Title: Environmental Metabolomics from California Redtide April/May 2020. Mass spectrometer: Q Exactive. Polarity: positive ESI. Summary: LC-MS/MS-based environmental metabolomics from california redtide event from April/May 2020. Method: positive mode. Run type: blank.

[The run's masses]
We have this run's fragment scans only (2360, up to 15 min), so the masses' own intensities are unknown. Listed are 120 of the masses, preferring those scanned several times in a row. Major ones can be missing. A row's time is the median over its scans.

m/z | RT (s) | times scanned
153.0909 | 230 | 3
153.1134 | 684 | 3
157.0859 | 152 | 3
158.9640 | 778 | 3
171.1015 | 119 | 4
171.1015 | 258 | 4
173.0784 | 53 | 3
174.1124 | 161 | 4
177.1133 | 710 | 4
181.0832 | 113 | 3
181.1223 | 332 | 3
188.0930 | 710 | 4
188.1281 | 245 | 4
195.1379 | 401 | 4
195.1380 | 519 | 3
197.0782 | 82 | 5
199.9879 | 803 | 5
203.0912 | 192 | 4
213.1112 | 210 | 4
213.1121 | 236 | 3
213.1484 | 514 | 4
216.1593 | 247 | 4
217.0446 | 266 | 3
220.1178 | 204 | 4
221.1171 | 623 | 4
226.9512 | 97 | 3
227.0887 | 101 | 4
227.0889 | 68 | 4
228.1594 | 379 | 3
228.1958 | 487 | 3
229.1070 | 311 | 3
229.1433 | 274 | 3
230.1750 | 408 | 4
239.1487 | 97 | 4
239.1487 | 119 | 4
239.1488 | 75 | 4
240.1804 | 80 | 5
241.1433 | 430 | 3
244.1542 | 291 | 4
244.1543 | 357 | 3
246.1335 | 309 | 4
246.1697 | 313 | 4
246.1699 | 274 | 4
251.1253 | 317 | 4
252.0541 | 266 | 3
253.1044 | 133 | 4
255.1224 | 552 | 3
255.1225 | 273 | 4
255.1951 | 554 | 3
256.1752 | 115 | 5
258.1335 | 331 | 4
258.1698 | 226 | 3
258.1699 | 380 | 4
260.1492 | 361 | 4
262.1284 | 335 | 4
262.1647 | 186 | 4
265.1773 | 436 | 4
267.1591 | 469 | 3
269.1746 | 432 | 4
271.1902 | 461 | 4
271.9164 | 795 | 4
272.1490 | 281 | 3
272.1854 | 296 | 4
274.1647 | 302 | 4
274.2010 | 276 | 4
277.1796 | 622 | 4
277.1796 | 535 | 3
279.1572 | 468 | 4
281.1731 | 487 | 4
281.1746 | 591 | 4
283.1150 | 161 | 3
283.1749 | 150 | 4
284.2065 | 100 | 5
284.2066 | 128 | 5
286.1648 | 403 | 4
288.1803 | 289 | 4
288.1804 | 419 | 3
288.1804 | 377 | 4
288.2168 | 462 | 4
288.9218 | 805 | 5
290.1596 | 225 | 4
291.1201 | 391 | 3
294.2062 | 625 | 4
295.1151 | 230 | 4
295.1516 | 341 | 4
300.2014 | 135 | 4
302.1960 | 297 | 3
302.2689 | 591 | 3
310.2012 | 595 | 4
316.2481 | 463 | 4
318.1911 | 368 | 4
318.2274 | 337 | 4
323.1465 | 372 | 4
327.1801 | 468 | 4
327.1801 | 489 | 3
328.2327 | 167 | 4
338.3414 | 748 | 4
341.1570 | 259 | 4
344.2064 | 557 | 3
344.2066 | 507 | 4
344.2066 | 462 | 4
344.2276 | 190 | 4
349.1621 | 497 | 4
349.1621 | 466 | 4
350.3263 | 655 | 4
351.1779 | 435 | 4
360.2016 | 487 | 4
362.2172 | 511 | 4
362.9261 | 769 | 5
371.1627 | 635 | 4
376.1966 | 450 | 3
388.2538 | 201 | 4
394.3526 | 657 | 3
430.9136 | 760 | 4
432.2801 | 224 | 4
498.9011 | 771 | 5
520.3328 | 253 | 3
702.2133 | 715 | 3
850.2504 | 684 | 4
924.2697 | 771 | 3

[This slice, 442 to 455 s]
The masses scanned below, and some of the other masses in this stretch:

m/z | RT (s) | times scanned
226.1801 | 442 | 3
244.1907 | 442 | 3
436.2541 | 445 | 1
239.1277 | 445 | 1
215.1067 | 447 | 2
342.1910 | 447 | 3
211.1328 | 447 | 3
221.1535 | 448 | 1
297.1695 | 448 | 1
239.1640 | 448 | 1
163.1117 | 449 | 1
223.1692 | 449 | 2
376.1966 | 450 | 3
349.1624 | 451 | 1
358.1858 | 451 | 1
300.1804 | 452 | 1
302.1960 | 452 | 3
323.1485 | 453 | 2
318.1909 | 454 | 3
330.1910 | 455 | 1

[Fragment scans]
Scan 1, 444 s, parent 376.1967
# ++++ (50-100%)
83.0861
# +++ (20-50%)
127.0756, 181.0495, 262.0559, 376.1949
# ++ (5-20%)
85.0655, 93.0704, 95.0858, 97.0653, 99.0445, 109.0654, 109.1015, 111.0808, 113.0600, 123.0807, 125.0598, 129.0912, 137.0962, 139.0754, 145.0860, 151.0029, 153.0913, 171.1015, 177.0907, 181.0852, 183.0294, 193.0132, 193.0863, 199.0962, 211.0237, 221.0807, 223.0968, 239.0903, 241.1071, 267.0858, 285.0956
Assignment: Ion formula probably C17H30NO8+. Another ion of the same compound would help confirm this. Estimated probability 0.63.
Assigned peaks: 376.1949 precursor | 262.0559 C9H12NO8+ loss of C8H18 | 241.1071 C12H17O5+ loss of C5H13NO3 | 199.0962 C10H15O4+ loss of C7H15NO4 | 193.0863 C11H13O3+ | 193.0132 C9H5O5+ | 183.0294 C8H7O5+ | 181.0495 C9H9O4+ | 177.0907 C11H13O2+ | 171.1015 C9H15O3+ | 153.0913 C9H13O2+ | 145.0860 C7H13O3+ | 139.0754 C8H11O2+ | 129.0912 C7H13O2+ | 127.0756 C7H11O2+ | 125.0598 C7H9O2+ | 113.0600 C6H9O2+ | 111.0808 C7H11O+ | 109.1015 C8H13+ | 109.0654 C7H9O+ | 99.0445 C5H7O2+ | 97.0653 C6H9O+ | 95.0858 C7H11+ | 93.0704 C7H9+ | 85.0655 C5H9O+ | 83.0861 C6H11+

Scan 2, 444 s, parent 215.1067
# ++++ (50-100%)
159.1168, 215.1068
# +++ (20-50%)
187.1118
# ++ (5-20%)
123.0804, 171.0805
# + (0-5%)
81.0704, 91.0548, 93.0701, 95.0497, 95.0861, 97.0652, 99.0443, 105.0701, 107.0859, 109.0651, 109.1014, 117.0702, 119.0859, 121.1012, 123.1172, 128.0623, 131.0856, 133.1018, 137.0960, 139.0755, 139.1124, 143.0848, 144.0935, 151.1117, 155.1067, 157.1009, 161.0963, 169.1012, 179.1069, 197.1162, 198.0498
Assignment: Composition C14H15O2+; not identified further. Estimated probability 1.00.
Assigned peaks: 215.1068 precursor | 187.1118 C13H15O+ loss of CO | 171.0805 C12H11O+ loss of C2H4O | 169.1012 C13H13+ loss of CH2O2 | 159.1168 C12H15+ loss of C2O2 | 131.0856 C10H11+ loss of C4H4O2 | 105.0701 C8H9+ loss of C6H6O2 | 97.0652 C6H9O+ loss of C8H6O | 95.0861 C7H11+ loss of C7H4O2 | 81.0704 C6H9+ loss of C8H6O2

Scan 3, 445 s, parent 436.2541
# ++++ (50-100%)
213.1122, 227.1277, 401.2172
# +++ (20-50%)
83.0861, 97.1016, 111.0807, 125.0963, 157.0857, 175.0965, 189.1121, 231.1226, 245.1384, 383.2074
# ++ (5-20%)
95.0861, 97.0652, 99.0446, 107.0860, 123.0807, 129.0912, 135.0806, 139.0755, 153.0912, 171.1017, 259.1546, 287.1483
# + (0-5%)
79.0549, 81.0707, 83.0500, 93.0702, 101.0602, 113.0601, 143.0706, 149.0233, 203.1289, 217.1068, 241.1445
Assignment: Ion formula probably C20H38NO9+.
Assigned peaks: 401.2172 C20H33O8+ loss of H2O + NH3 | 383.2074 C20H31O7+ loss of 2 H2O + NH3 | 259.1546 C13H23O5+ loss of C7H15NO4 | 245.1384 C12H21O5+ loss of C8H17NO4 | 241.1445 C13H21O4+ loss of C7H17NO5 | 231.1226 C11H19O5+ | 227.1277 C12H19O4+ | 217.1068 C10H17O5+ | 213.1122 C11H17O4+ | 189.1121 C9H17O4+ | 175.0965 C8H15O4+ | 171.1017 C9H15O3+ | 157.0857 C8H13O3+ | 153.0912 C9H13O2+ | 139.0755 C8H11O2+ | 135.0806 C9H11O+ | 129.0912 C7H13O2+ | 125.0963 C8H13O+ | 111.0807 C7H11O+ | 107.0860 C8H11+ | 99.0446 C5H7O2+ | 97.1016 C7H13+ | 97.0652 C6H9O+ | 95.0861 C7H11+ | 93.0702 C7H9+ | 83.0861 C6H11+ | 83.0500 C5H7O+ | 81.0707 C6H9+

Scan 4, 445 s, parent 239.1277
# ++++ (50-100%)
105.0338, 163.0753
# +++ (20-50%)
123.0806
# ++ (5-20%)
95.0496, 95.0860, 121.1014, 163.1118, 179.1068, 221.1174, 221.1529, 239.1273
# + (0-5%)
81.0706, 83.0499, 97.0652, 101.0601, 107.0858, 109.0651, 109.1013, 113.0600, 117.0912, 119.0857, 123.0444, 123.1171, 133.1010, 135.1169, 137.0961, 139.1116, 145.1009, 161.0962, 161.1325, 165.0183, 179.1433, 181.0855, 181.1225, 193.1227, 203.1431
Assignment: C13H19O4+; most likely C13H18O4 as [M+H]+. No structure assigned. Estimated probability 0.94. Class: Benzene and substituted derivatives.
Assigned peaks: 239.1273 precursor | 221.1174 C13H17O3+ loss of H2O | 179.1068 C11H15O2+ loss of C2H4O2 | 163.1118 C11H15O+ loss of C2H4O3 | 163.0753 C10H11O2+ loss of C3H8O2 | 145.1009 C11H13+ loss of C2H6O4 | 107.0858 C8H11+ loss of C5H8O4 | 105.0338 C7H5O+ loss of C6H14O3 | 97.0652 C6H9O+ loss of C7H10O3 | 95.0860 C7H11+ loss of C6H8O4 | 95.0496 C6H7O+ loss of C7H12O3

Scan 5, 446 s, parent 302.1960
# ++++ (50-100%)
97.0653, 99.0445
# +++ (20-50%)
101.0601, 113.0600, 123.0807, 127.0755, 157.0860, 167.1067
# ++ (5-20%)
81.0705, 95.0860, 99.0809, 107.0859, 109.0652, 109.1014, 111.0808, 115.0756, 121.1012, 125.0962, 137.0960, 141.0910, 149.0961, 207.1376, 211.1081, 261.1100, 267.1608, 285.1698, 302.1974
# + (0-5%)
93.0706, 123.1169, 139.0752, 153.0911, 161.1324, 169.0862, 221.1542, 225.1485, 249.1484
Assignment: Composition C15H28NO5+; not identified further. Estimated probability 0.98.
Assigned peaks: 302.1974 precursor | 285.1698 C15H25O5+ loss of NH3 | 267.1608 C15H23O4+ loss of H2O + NH3 | 249.1484 C15H21O3+ loss of 2 H2O + NH3 | 169.0862 C9H13O3+ loss of C6H15NO2 | 167.1067 C10H15O2+ loss of C5H13NO3 | 161.1324 C12H17+ | 157.0860 C8H13O3+ loss of C7H15NO2 | 149.0961 C10H13O+ | 141.0910 C8H13O2+ loss of C7H15NO3 | 139.0752 C8H11O2+ loss of C7H17NO3 | 127.0755 C7H11O2+ loss of C8H17NO3 | 125.0962 C8H13O+ loss of C7H15NO4 | 115.0756 C6H11O2+ loss of C9H17NO3 | 113.0600 C6H9O2+ loss of C9H19NO3 | 111.0808 C7H11O+ loss of C8H17NO4 | 109.1014 C8H13+ loss of C7H15NO5 | 109.0652 C7H9O+ loss of C8H19NO4 | 107.0859 C8H11+ loss of C7H17NO5 | 101.0601 C5H9O2+ | 99.0809 C6H11O+ | 99.0445 C5H7O2+ | 97.0653 C6H9O+ | 95.0860 C7H11+ | 93.0706 C7H9+ | 81.0705 C6H9+

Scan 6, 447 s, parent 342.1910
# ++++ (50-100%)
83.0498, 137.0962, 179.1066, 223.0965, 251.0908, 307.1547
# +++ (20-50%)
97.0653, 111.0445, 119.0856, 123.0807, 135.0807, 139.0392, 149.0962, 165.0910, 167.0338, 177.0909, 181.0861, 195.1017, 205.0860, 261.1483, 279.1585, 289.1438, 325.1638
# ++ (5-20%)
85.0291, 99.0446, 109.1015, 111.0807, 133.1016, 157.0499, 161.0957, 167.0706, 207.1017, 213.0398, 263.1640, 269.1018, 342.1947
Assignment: C17H28NO6+; most likely C17H24O6 as [M+NH4]+. No structure assigned. Estimated probability 0.95.
Assigned peaks: 342.1947 precursor | 307.1547 C17H23O5+ loss of H2O + NH3 | 289.1438 C17H21O4+ loss of 2 H2O + NH3 | 269.1018 C13H17O6+ loss of C4H11N | 223.0965 C12H15O4+ loss of C5H13NO2 | 213.0398 C9H9O6+ loss of C8H19N | 207.1017 C12H15O3+ loss of C5H13NO3 | 195.1017 C11H15O3+ loss of C6H13NO3 | 181.0861 C10H13O3+ loss of C7H15NO3 | 179.1066 C11H15O2+ loss of C6H13NO4 | 177.0909 C11H13O2+ loss of C6H15NO4 | 167.0706 C9H11O3+ loss of C8H17NO3 | 167.0338 C8H7O4+ loss of C9H21NO2 | 165.0910 C10H13O2+ loss of C7H15NO4 | 161.0957 C11H13O+ loss of C6H15NO5 | 157.0499 C7H9O4+ loss of C10H19NO2 | 149.0962 C10H13O+ loss of C7H15NO5 | 139.0392 C7H7O3+ | 135.0807 C9H11O+ | 133.1016 C10H13+ | 119.0856 C9H11+ | 111.0807 C7H11O+ | 111.0445 C6H7O2+ | 109.1015 C8H13+ | 99.0446 C5H7O2+ | 97.0653 C6H9O+ | 85.0291 C4H5O2+ | 83.0498 C5H7O+

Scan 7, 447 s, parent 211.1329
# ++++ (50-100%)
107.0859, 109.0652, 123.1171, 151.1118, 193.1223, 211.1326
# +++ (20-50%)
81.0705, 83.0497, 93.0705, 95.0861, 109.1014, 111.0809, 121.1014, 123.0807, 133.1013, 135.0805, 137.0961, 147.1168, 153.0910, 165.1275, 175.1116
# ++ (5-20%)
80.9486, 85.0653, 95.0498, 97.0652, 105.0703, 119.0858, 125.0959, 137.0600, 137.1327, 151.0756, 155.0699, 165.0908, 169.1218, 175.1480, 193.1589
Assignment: C12H19O3+; most likely C12H18O3 as [M+H]+. No structure assigned. Estimated probability 0.84.
Assigned peaks: 211.1326 precursor | 193.1223 C12H17O2+ loss of H2O | 175.1116 C12H15O+ loss of 2 H2O | 165.1275 C11H17O+ loss of CH2O2 | 165.0908 C10H13O2+ loss of C2H6O | 155.0699 C8H11O3+ loss of C4H8 | 153.0910 C9H13O2+ loss of C3H6O | 151.1118 C10H15O+ loss of C2H4O2 | 151.0756 C9H11O2+ loss of C3H8O | 147.1168 C11H15+ loss of CH2O2 + H2O | 137.1327 C10H17+ loss of C2H2O3 | 137.0600 C8H9O2+ loss of C4H10O | 135.0805 C9H11O+ loss of C3H8O2 | 133.1013 C10H13+ loss of C2H6O3 | 125.0959 C8H13O+ loss of C4H6O2 | 123.1171 C9H15+ loss of C3H4O3 | 119.0858 C9H11+ loss of C3H8O3 | 111.0809 C7H11O+ loss of C5H8O2 | 109.1014 C8H13+ loss of C4H6O3 | 109.0652 C7H9O+ loss of C5H10O2 | 107.0859 C8H11+ loss of C4H8O3 | 105.0703 C8H9+ loss of C4H10O3 | 97.0652 C6H9O+ loss of C6H10O2 | 95.0861 C7H11+ loss of C5H8O3 | 95.0498 C6H7O+ loss of C6H12O2 | 93.0705 C7H9+ loss of C5H10O3 | 85.0653 C5H9O+ loss of C7H10O2 | 83.0497 C5H7O+ loss of C7H12O2 | 81.0705 C6H9+ loss of C6H10O3

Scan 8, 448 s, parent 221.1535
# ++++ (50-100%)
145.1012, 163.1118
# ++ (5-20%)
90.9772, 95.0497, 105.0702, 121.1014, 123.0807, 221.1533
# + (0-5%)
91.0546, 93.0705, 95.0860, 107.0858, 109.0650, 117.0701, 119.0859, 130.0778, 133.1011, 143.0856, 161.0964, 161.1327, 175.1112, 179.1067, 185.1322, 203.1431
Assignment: Composition C14H21O2+; not identified further. Estimated probability 1.00.
Assigned peaks: 221.1533 precursor | 163.1118 C11H15O+ loss of C3H6O | 145.1012 C11H13+ loss of C3H8O2 | 105.0702 C8H9+ loss of C6H12O2 | 95.0497 C6H7O+ loss of C8H14O

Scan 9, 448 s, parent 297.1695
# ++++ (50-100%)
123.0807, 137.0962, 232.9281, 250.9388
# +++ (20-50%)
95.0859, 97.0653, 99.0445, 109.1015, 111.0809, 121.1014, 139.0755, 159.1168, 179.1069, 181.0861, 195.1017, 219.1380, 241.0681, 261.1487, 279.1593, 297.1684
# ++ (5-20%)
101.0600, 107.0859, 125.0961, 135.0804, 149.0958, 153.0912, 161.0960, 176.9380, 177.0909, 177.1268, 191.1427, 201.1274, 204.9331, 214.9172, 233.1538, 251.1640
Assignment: Composition C16H25O5+; not identified further. Estimated probability 0.99.
Assigned peaks: 297.1684 precursor | 279.1593 C16H23O4+ loss of H2O | 261.1487 C16H21O3+ loss of 2 H2O | 233.1538 C15H21O2+ loss of CH2O2 + H2O | 219.1380 C14H19O2+ loss of C2H6O3 | 201.1274 C14H17O+ | 195.1017 C11H15O3+ loss of C5H10O2 | 191.1427 C13H19O+ loss of C3H6O4 | 181.0861 C10H13O3+ loss of C6H12O2 | 179.1069 C11H15O2+ loss of C5H10O3 | 177.0909 C11H13O2+ loss of C5H12O3 | 161.0960 C11H13O+ loss of C5H12O4 | 159.1168 C12H15+ loss of C4H10O5 | 153.0912 C9H13O2+ loss of C7H12O3 | 149.0958 C10H13O+ loss of C6H12O4 | 139.0755 C8H11O2+ loss of C8H14O3 | 135.0804 C9H11O+ loss of C7H14O4 | 125.0961 C8H13O+ loss of C8H12O4 | 111.0809 C7H11O+ loss of C9H14O4 | 109.1015 C8H13+ loss of C8H12O5 | 107.0859 C8H11+ loss of C8H14O5 | 101.0600 C5H9O2+ loss of C11H16O3 | 99.0445 C5H7O2+ loss of C11H18O3 | 97.0653 C6H9O+ | 95.0859 C7H11+

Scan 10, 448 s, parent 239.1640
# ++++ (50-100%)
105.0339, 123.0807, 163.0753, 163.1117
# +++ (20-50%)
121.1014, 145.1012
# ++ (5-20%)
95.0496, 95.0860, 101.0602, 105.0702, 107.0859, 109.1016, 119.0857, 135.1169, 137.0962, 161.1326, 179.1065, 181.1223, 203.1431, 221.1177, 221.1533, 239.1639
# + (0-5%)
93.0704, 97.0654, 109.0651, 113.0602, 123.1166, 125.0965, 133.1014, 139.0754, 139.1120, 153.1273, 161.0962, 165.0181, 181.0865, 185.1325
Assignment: Composition C14H23O3+; not identified further. Estimated probability 1.00.
Assigned peaks: 239.1639 precursor | 203.1431 C14H19O+ loss of 2 H2O | 185.1325 C14H17+ loss of 3 H2O | 181.1223 C11H17O2+ loss of C3H6O | 179.1065 C11H15O2+ loss of C3H8O | 163.1117 C11H15O+ loss of C3H8O2 | 161.1326 C12H17+ loss of C2H6O3 | 153.1273 C10H17O+ loss of C4H6O2 | 145.1012 C11H13+ | 139.1120 C9H15O+ loss of C5H8O2 | 139.0754 C8H11O2+ loss of C6H12O | 135.1169 C10H15+ loss of C4H8O3 | 133.1014 C10H13+ loss of C4H10O3 | 125.0965 C8H13O+ loss of C6H10O2 | 119.0857 C9H11+ loss of C5H12O3 | 109.1016 C8H13+ loss of C6H10O3 | 109.0651 C7H9O+ loss of C7H14O2 | 107.0859 C8H11+ loss of C6H12O3 | 105.0702 C8H9+ loss of C6H14O3 | 105.0339 C7H5O+ | 101.0602 C5H9O2+ loss of C9H14O | 97.0654 C6H9O+ loss of C8H14O2 | 95.0860 C7H11+ loss of C7H12O3 | 95.0496 C6H7O+ loss of C8H16O2 | 93.0704 C7H9+ loss of C7H14O3

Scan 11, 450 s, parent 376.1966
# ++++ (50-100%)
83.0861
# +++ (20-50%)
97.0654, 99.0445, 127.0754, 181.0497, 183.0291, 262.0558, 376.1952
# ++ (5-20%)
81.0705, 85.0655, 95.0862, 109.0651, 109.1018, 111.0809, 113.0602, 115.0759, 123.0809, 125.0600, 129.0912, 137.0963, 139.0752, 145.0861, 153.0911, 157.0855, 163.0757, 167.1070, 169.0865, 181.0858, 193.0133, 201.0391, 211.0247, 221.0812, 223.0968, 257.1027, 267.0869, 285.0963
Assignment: Composition C17H30NO8+; not identified further. Another ion of the same compound would help confirm this. Estimated probability 0.94.
Assigned peaks: 376.1952 precursor | 262.0558 C9H12NO8+ loss of C8H18 | 257.1027 C12H17O6+ loss of C5H13NO2 | 201.0391 C8H9O6+ loss of C9H21NO2 | 193.0133 C9H5O5+ | 183.0291 C8H7O5+ | 181.0858 C10H13O3+ loss of C7H17NO5 | 181.0497 C9H9O4+ | 169.0865 C9H13O3+ | 167.1070 C10H15O2+ | 163.0757 C10H11O2+ | 157.0855 C8H13O3+ | 153.0911 C9H13O2+ | 145.0861 C7H13O3+ | 139.0752 C8H11O2+ | 129.0912 C7H13O2+ | 127.0754 C7H11O2+ | 125.0600 C7H9O2+ | 115.0759 C6H11O2+ | 113.0602 C6H9O2+ | 111.0809 C7H11O+ | 109.1018 C8H13+ | 109.0651 C7H9O+ | 99.0445 C5H7O2+ | 97.0654 C6H9O+ | 95.0862 C7H11+ | 85.0655 C5H9O+ | 83.0861 C6H11+ | 81.0705 C6H9+

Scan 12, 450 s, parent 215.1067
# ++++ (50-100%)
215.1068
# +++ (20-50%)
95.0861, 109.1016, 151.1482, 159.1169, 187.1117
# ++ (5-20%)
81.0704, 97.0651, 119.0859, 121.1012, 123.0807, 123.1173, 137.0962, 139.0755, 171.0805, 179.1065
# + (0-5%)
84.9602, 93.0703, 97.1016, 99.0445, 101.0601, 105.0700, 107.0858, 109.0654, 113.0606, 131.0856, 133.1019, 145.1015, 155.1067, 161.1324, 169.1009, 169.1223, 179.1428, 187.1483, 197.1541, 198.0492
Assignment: Composition C14H15O2+; not identified further. Estimated probability 1.00.
Assigned peaks: 215.1068 precursor | 187.1117 C13H15O+ loss of CO | 171.0805 C12H11O+ loss of C2H4O | 169.1009 C13H13+ loss of CH2O2 | 159.1169 C12H15+ loss of C2O2 | 145.1015 C11H13+ loss of C3H2O2 | 139.0755 C8H11O2+ loss of C6H4 | 133.1019 C10H13+ loss of C4H2O2 | 131.0856 C10H11+ loss of C4H4O2 | 119.0859 C9H11+ loss of C5H4O2 | 113.0606 C6H9O2+ loss of C8H6 | 109.0654 C7H9O+ loss of C7H6O | 107.0858 C8H11+ loss of C6H4O2 | 105.0700 C8H9+ loss of C6H6O2 | 101.0601 C5H9O2+ loss of C9H6 | 99.0445 C5H7O2+ loss of C9H8 | 97.0651 C6H9O+ loss of C8H6O | 95.0861 C7H11+ loss of C7H4O2 | 93.0703 C7H9+ loss of C7H6O2 | 81.0704 C6H9+ loss of C8H6O2

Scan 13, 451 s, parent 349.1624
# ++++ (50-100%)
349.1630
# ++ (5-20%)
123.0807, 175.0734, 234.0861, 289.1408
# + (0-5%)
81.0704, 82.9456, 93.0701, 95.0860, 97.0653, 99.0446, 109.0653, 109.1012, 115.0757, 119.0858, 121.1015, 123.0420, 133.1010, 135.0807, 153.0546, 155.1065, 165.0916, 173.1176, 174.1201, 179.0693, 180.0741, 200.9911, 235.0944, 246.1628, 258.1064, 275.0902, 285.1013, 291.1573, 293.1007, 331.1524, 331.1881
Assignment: C17H26NaO6+; most likely C17H26O6 as [M+Na]+. No structure assigned. Estimated probability 0.89.
Assigned peaks: 349.1630 precursor | 331.1524 C17H24NaO5+ loss of H2O | 293.1007 C13H18NaO6+ loss of C4H8 | 291.1573 C15H24NaO4+ loss of C2H2O2 | 275.0902 C13H16NaO5+ loss of C4H10O | 235.0944 C11H16NaO4+ loss of C6H10O2 | 234.0861 C11H15NaO4+• | 179.0693 C8H12NaO3+ loss of C9H14O3 | 175.0734 C9H12NaO2+ loss of C8H14O4 | 173.1176 C9H17O3+ loss of C8H9NaO3 | 165.0916 C10H13O2+ loss of C7H13NaO4 | 155.1065 C9H15O2+ loss of C8H11NaO4 | 153.0546 C8H9O3+ loss of C9H17NaO3 | 135.0807 C9H11O+ | 133.1010 C10H13+ | 123.0420 C5H8NaO2+ | 119.0858 C9H11+ | 115.0757 C6H11O2+ | 109.1012 C8H13+ | 109.0653 C7H9O+ | 99.0446 C5H7O2+ | 97.0653 C6H9O+ | 95.0860 C7H11+ | 93.0701 C7H9+ | 81.0704 C6H9+

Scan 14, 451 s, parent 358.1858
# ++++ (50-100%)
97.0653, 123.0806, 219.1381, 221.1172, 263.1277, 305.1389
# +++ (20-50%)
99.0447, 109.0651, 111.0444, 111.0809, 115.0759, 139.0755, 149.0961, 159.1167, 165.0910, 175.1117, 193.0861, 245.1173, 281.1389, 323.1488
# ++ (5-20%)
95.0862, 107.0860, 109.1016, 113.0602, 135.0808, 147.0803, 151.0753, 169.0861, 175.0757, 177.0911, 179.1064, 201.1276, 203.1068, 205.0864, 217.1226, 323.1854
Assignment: C17H28NO7+; most likely C17H24O7 as [M+NH4]+. No structure assigned. Estimated probability 0.97.
Assigned peaks: 323.1488 C17H23O6+ loss of H2O + NH3 | 305.1389 C17H21O5+ loss of 2 H2O + NH3 | 281.1389 C15H21O5+ loss of C2H7NO2 | 263.1277 C15H19O4+ | 245.1173 C15H17O3+ | 221.1172 C13H17O3+ loss of C4H11NO4 | 219.1381 C14H19O2+ loss of C3H9NO5 | 217.1226 C14H17O2+ | 201.1276 C14H17O+ | 193.0861 C11H13O3+ loss of C6H15NO4 | 179.1064 C11H15O2+ loss of C6H13NO5 | 177.0911 C11H13O2+ loss of C6H15NO5 | 175.1117 C12H15O+ loss of C5H13NO6 | 175.0757 C11H11O2+ | 169.0861 C9H13O3+ loss of C8H15NO4 | 165.0910 C10H13O2+ loss of C7H15NO5 | 159.1167 C12H15+ loss of C5H13NO7 | 151.0753 C9H11O2+ | 149.0961 C10H13O+ | 147.0803 C10H11O+ | 139.0755 C8H11O2+ | 135.0808 C9H11O+ | 115.0759 C6H11O2+ | 113.0602 C6H9O2+ | 111.0809 C7H11O+ | 111.0444 C6H7O2+ | 109.1016 C8H13+ | 109.0651 C7H9O+ | 107.0860 C8H11+ | 99.0447 C5H7O2+ | 97.0653 C6H9O+ | 95.0862 C7H11+

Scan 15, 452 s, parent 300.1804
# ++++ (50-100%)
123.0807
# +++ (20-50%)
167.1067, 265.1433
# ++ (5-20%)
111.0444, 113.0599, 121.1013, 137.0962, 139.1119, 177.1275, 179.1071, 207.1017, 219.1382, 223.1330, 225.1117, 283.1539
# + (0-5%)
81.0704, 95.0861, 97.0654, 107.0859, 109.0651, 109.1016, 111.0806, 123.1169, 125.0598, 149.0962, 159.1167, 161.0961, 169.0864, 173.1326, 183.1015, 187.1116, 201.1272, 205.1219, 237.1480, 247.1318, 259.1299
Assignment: C15H26NO5+; most likely C15H22O5 as [M+NH4]+. No structure assigned. Estimated probability 0.97.
Assigned peaks: 283.1539 C15H23O5+ loss of NH3 | 265.1433 C15H21O4+ loss of H2O + NH3 | 223.1330 C13H19O3+ loss of C2H7NO2 | 219.1382 C14H19O2+ | 207.1017 C12H15O3+ | 179.1071 C11H15O2+ loss of C4H11NO3 | 177.1275 C12H17O+ loss of C3H9NO4 | 167.1067 C10H15O2+ loss of C5H11NO3 | 149.0962 C10H13O+ loss of C5H13NO4 | 139.1119 C9H15O+ loss of C6H11NO4 | 113.0599 C6H9O2+ loss of C9H17NO3 | 111.0444 C6H7O2+ loss of C9H19NO3
Candidates for C15H22O5 [M+NH4]+, with the chance of each: artemisinin, CC1CCC2C(C)C(=O)OC3OC4(C)CCC1C32OO4, p=9% | CC1CCC2C(C)C(=O)OC3OC4CC1C32OC4(C)O, p=4% | not listed, p=87%

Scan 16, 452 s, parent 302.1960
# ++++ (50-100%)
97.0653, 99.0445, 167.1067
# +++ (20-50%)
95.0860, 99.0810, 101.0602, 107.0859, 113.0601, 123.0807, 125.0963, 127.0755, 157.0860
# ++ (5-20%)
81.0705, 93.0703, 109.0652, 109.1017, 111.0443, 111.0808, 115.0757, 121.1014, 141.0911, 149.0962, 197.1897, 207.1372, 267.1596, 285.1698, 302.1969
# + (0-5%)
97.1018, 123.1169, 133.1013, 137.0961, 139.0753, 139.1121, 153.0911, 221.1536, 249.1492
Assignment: Composition C15H28NO5+; not identified further. Estimated probability 0.98.
Assigned peaks: 302.1969 precursor | 285.1698 C15H25O5+ loss of NH3 | 267.1596 C15H23O4+ loss of H2O + NH3 | 249.1492 C15H21O3+ loss of 2 H2O + NH3 | 221.1536 C14H21O2+ | 197.1897 C13H25O+ loss of C2H3NO4 | 167.1067 C10H15O2+ loss of C5H13NO3 | 157.0860 C8H13O3+ loss of C7H15NO2 | 153.0911 C9H13O2+ loss of C6H15NO3 | 149.0962 C10H13O+ | 141.0911 C8H13O2+ loss of C7H15NO3 | 139.1121 C9H15O+ loss of C6H13NO4 | 133.1013 C10H13+ | 127.0755 C7H11O2+ loss of C8H17NO3 | 125.0963 C8H13O+ loss of C7H15NO4 | 123.1169 C9H15+ loss of C6H13NO5 | 115.0757 C6H11O2+ loss of C9H17NO3 | 113.0601 C6H9O2+ loss of C9H19NO3 | 111.0808 C7H11O+ loss of C8H17NO4 | 111.0443 C6H7O2+ loss of C9H21NO3 | 109.1017 C8H13+ loss of C7H15NO5 | 109.0652 C7H9O+ loss of C8H19NO4 | 107.0859 C8H11+ loss of C7H17NO5 | 101.0602 C5H9O2+ | 99.0810 C6H11O+ | 99.0445 C5H7O2+ | 97.0653 C6H9O+ | 95.0860 C7H11+ | 93.0703 C7H9+ | 81.0705 C6H9+

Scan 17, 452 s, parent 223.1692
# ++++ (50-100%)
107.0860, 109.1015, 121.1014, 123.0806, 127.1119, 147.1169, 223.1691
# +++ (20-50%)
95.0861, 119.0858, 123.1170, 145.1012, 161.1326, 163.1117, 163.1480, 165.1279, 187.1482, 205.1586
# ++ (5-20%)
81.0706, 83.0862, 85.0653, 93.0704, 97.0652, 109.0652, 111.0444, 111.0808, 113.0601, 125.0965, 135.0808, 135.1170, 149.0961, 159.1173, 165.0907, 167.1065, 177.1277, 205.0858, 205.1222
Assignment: Composition C14H23O2+; not identified further. Estimated probability 1.00.
Assigned peaks: 223.1691 precursor | 205.1586 C14H21O+ loss of H2O | 187.1482 C14H19+ loss of 2 H2O | 177.1277 C12H17O+ loss of C2H6O | 167.1065 C10H15O2+ loss of C4H8 | 165.1279 C11H17O+ loss of C3H6O | 165.0907 C10H13O2+ loss of C4H10 | 163.1480 C12H19+ loss of C2H4O2 | 163.1117 C11H15O+ loss of C3H8O | 161.1326 C12H17+ loss of C2H6O2 | 159.1173 C12H15+ | 149.0961 C10H13O+ loss of C4H10O | 147.1169 C11H15+ loss of C3H8O2 | 145.1012 C11H13+ | 135.1170 C10H15+ loss of C4H8O2 | 135.0808 C9H11O+ loss of C5H12O | 127.1119 C8H15O+ loss of C6H8O | 125.0965 C8H13O+ loss of C6H10O | 123.1170 C9H15+ loss of C5H8O2 | 119.0858 C9H11+ loss of C5H12O2 | 113.0601 C6H9O2+ loss of C8H14 | 111.0808 C7H11O+ loss of C7H12O | 111.0444 C6H7O2+ loss of C8H16 | 109.1015 C8H13+ loss of C6H10O2 | 109.0652 C7H9O+ loss of C7H14O | 107.0860 C8H11+ loss of C6H12O2 | 97.0652 C6H9O+ loss of C8H14O | 95.0861 C7H11+ loss of C7H12O2 | 93.0704 C7H9+ loss of C7H14O2 | 85.0653 C5H9O+ loss of C9H14O | 83.0862 C6H11+ loss of C8H12O2 | 81.0706 C6H9+ loss of C8H14O2

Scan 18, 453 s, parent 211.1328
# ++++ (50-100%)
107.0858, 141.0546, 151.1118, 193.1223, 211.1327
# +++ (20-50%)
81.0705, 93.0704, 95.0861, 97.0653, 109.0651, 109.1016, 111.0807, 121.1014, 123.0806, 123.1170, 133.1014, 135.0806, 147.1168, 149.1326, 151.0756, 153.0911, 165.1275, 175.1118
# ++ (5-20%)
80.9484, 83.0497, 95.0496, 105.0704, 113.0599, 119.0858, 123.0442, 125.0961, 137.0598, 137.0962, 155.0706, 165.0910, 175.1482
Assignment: C12H19O3+; most likely C12H18O3 as [M+H]+. No structure assigned. Estimated probability 0.84.
Assigned peaks: 211.1327 precursor | 193.1223 C12H17O2+ loss of H2O | 175.1118 C12H15O+ loss of 2 H2O | 165.1275 C11H17O+ loss of CH2O2 | 165.0910 C10H13O2+ loss of C2H6O | 155.0706 C8H11O3+ loss of C4H8 | 153.0911 C9H13O2+ loss of C3H6O | 151.1118 C10H15O+ loss of C2H4O2 | 151.0756 C9H11O2+ loss of C3H8O | 149.1326 C11H17+ loss of CH2O3 | 147.1168 C11H15+ loss of CH2O2 + H2O | 141.0546 C7H9O3+ loss of C5H10 | 137.0598 C8H9O2+ loss of C4H10O | 135.0806 C9H11O+ loss of C3H8O2 | 133.1014 C10H13+ loss of C2H6O3 | 125.0961 C8H13O+ loss of C4H6O2 | 123.1170 C9H15+ loss of C3H4O3 | 123.0442 C7H7O2+ loss of C5H12O | 119.0858 C9H11+ loss of C3H8O3 | 113.0599 C6H9O2+ loss of C6H10O | 111.0807 C7H11O+ loss of C5H8O2 | 109.1016 C8H13+ loss of C4H6O3 | 109.0651 C7H9O+ loss of C5H10O2 | 107.0858 C8H11+ loss of C4H8O3 | 105.0704 C8H9+ loss of C4H10O3 | 97.0653 C6H9O+ loss of C6H10O2 | 95.0861 C7H11+ loss of C5H8O3 | 95.0496 C6H7O+ loss of C6H12O2 | 93.0704 C7H9+ loss of C5H10O3 | 83.0497 C5H7O+ loss of C7H12O2 | 81.0705 C6H9+ loss of C6H10O3

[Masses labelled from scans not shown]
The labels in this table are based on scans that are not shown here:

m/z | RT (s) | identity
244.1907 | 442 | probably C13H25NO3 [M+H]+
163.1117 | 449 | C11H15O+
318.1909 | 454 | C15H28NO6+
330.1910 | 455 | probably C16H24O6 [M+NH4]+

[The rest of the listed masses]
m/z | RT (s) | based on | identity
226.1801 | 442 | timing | probably [M+H-H2O]+ of the molecule that gives 244.1907 (C13H25NO3)
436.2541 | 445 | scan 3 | tentatively C20H38NO9+
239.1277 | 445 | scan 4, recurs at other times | probably C13H18O4 [M+H]+ (perhaps background, or a peak's tail)
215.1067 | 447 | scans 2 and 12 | C14H15O2+
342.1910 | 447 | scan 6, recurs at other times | probably C17H24O6 [M+NH4]+ (perhaps background, or a peak's tail)
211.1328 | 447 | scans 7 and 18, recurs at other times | probably C12H18O3 [M+H]+ (perhaps background, or a peak's tail)
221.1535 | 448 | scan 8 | C14H21O2+
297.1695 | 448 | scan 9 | C16H25O5+
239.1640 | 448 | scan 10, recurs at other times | C14H23O3+ (perhaps background, or a peak's tail)
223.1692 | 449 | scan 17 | C14H23O2+
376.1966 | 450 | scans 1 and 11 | tentatively C17H30NO8+
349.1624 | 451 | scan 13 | probably C17H26O6 [M+Na]+
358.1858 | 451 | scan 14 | probably C17H24O7 [M+NH4]+
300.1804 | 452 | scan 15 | probably C15H22O5 [M+NH4]+
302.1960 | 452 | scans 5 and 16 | C15H28NO5+
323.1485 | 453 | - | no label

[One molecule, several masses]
- At 442 s, 2 masses probably come from one molecule, C13H25NO3: 244.1907 [M+H]+ and 226.1801 [M+H-H2O]+.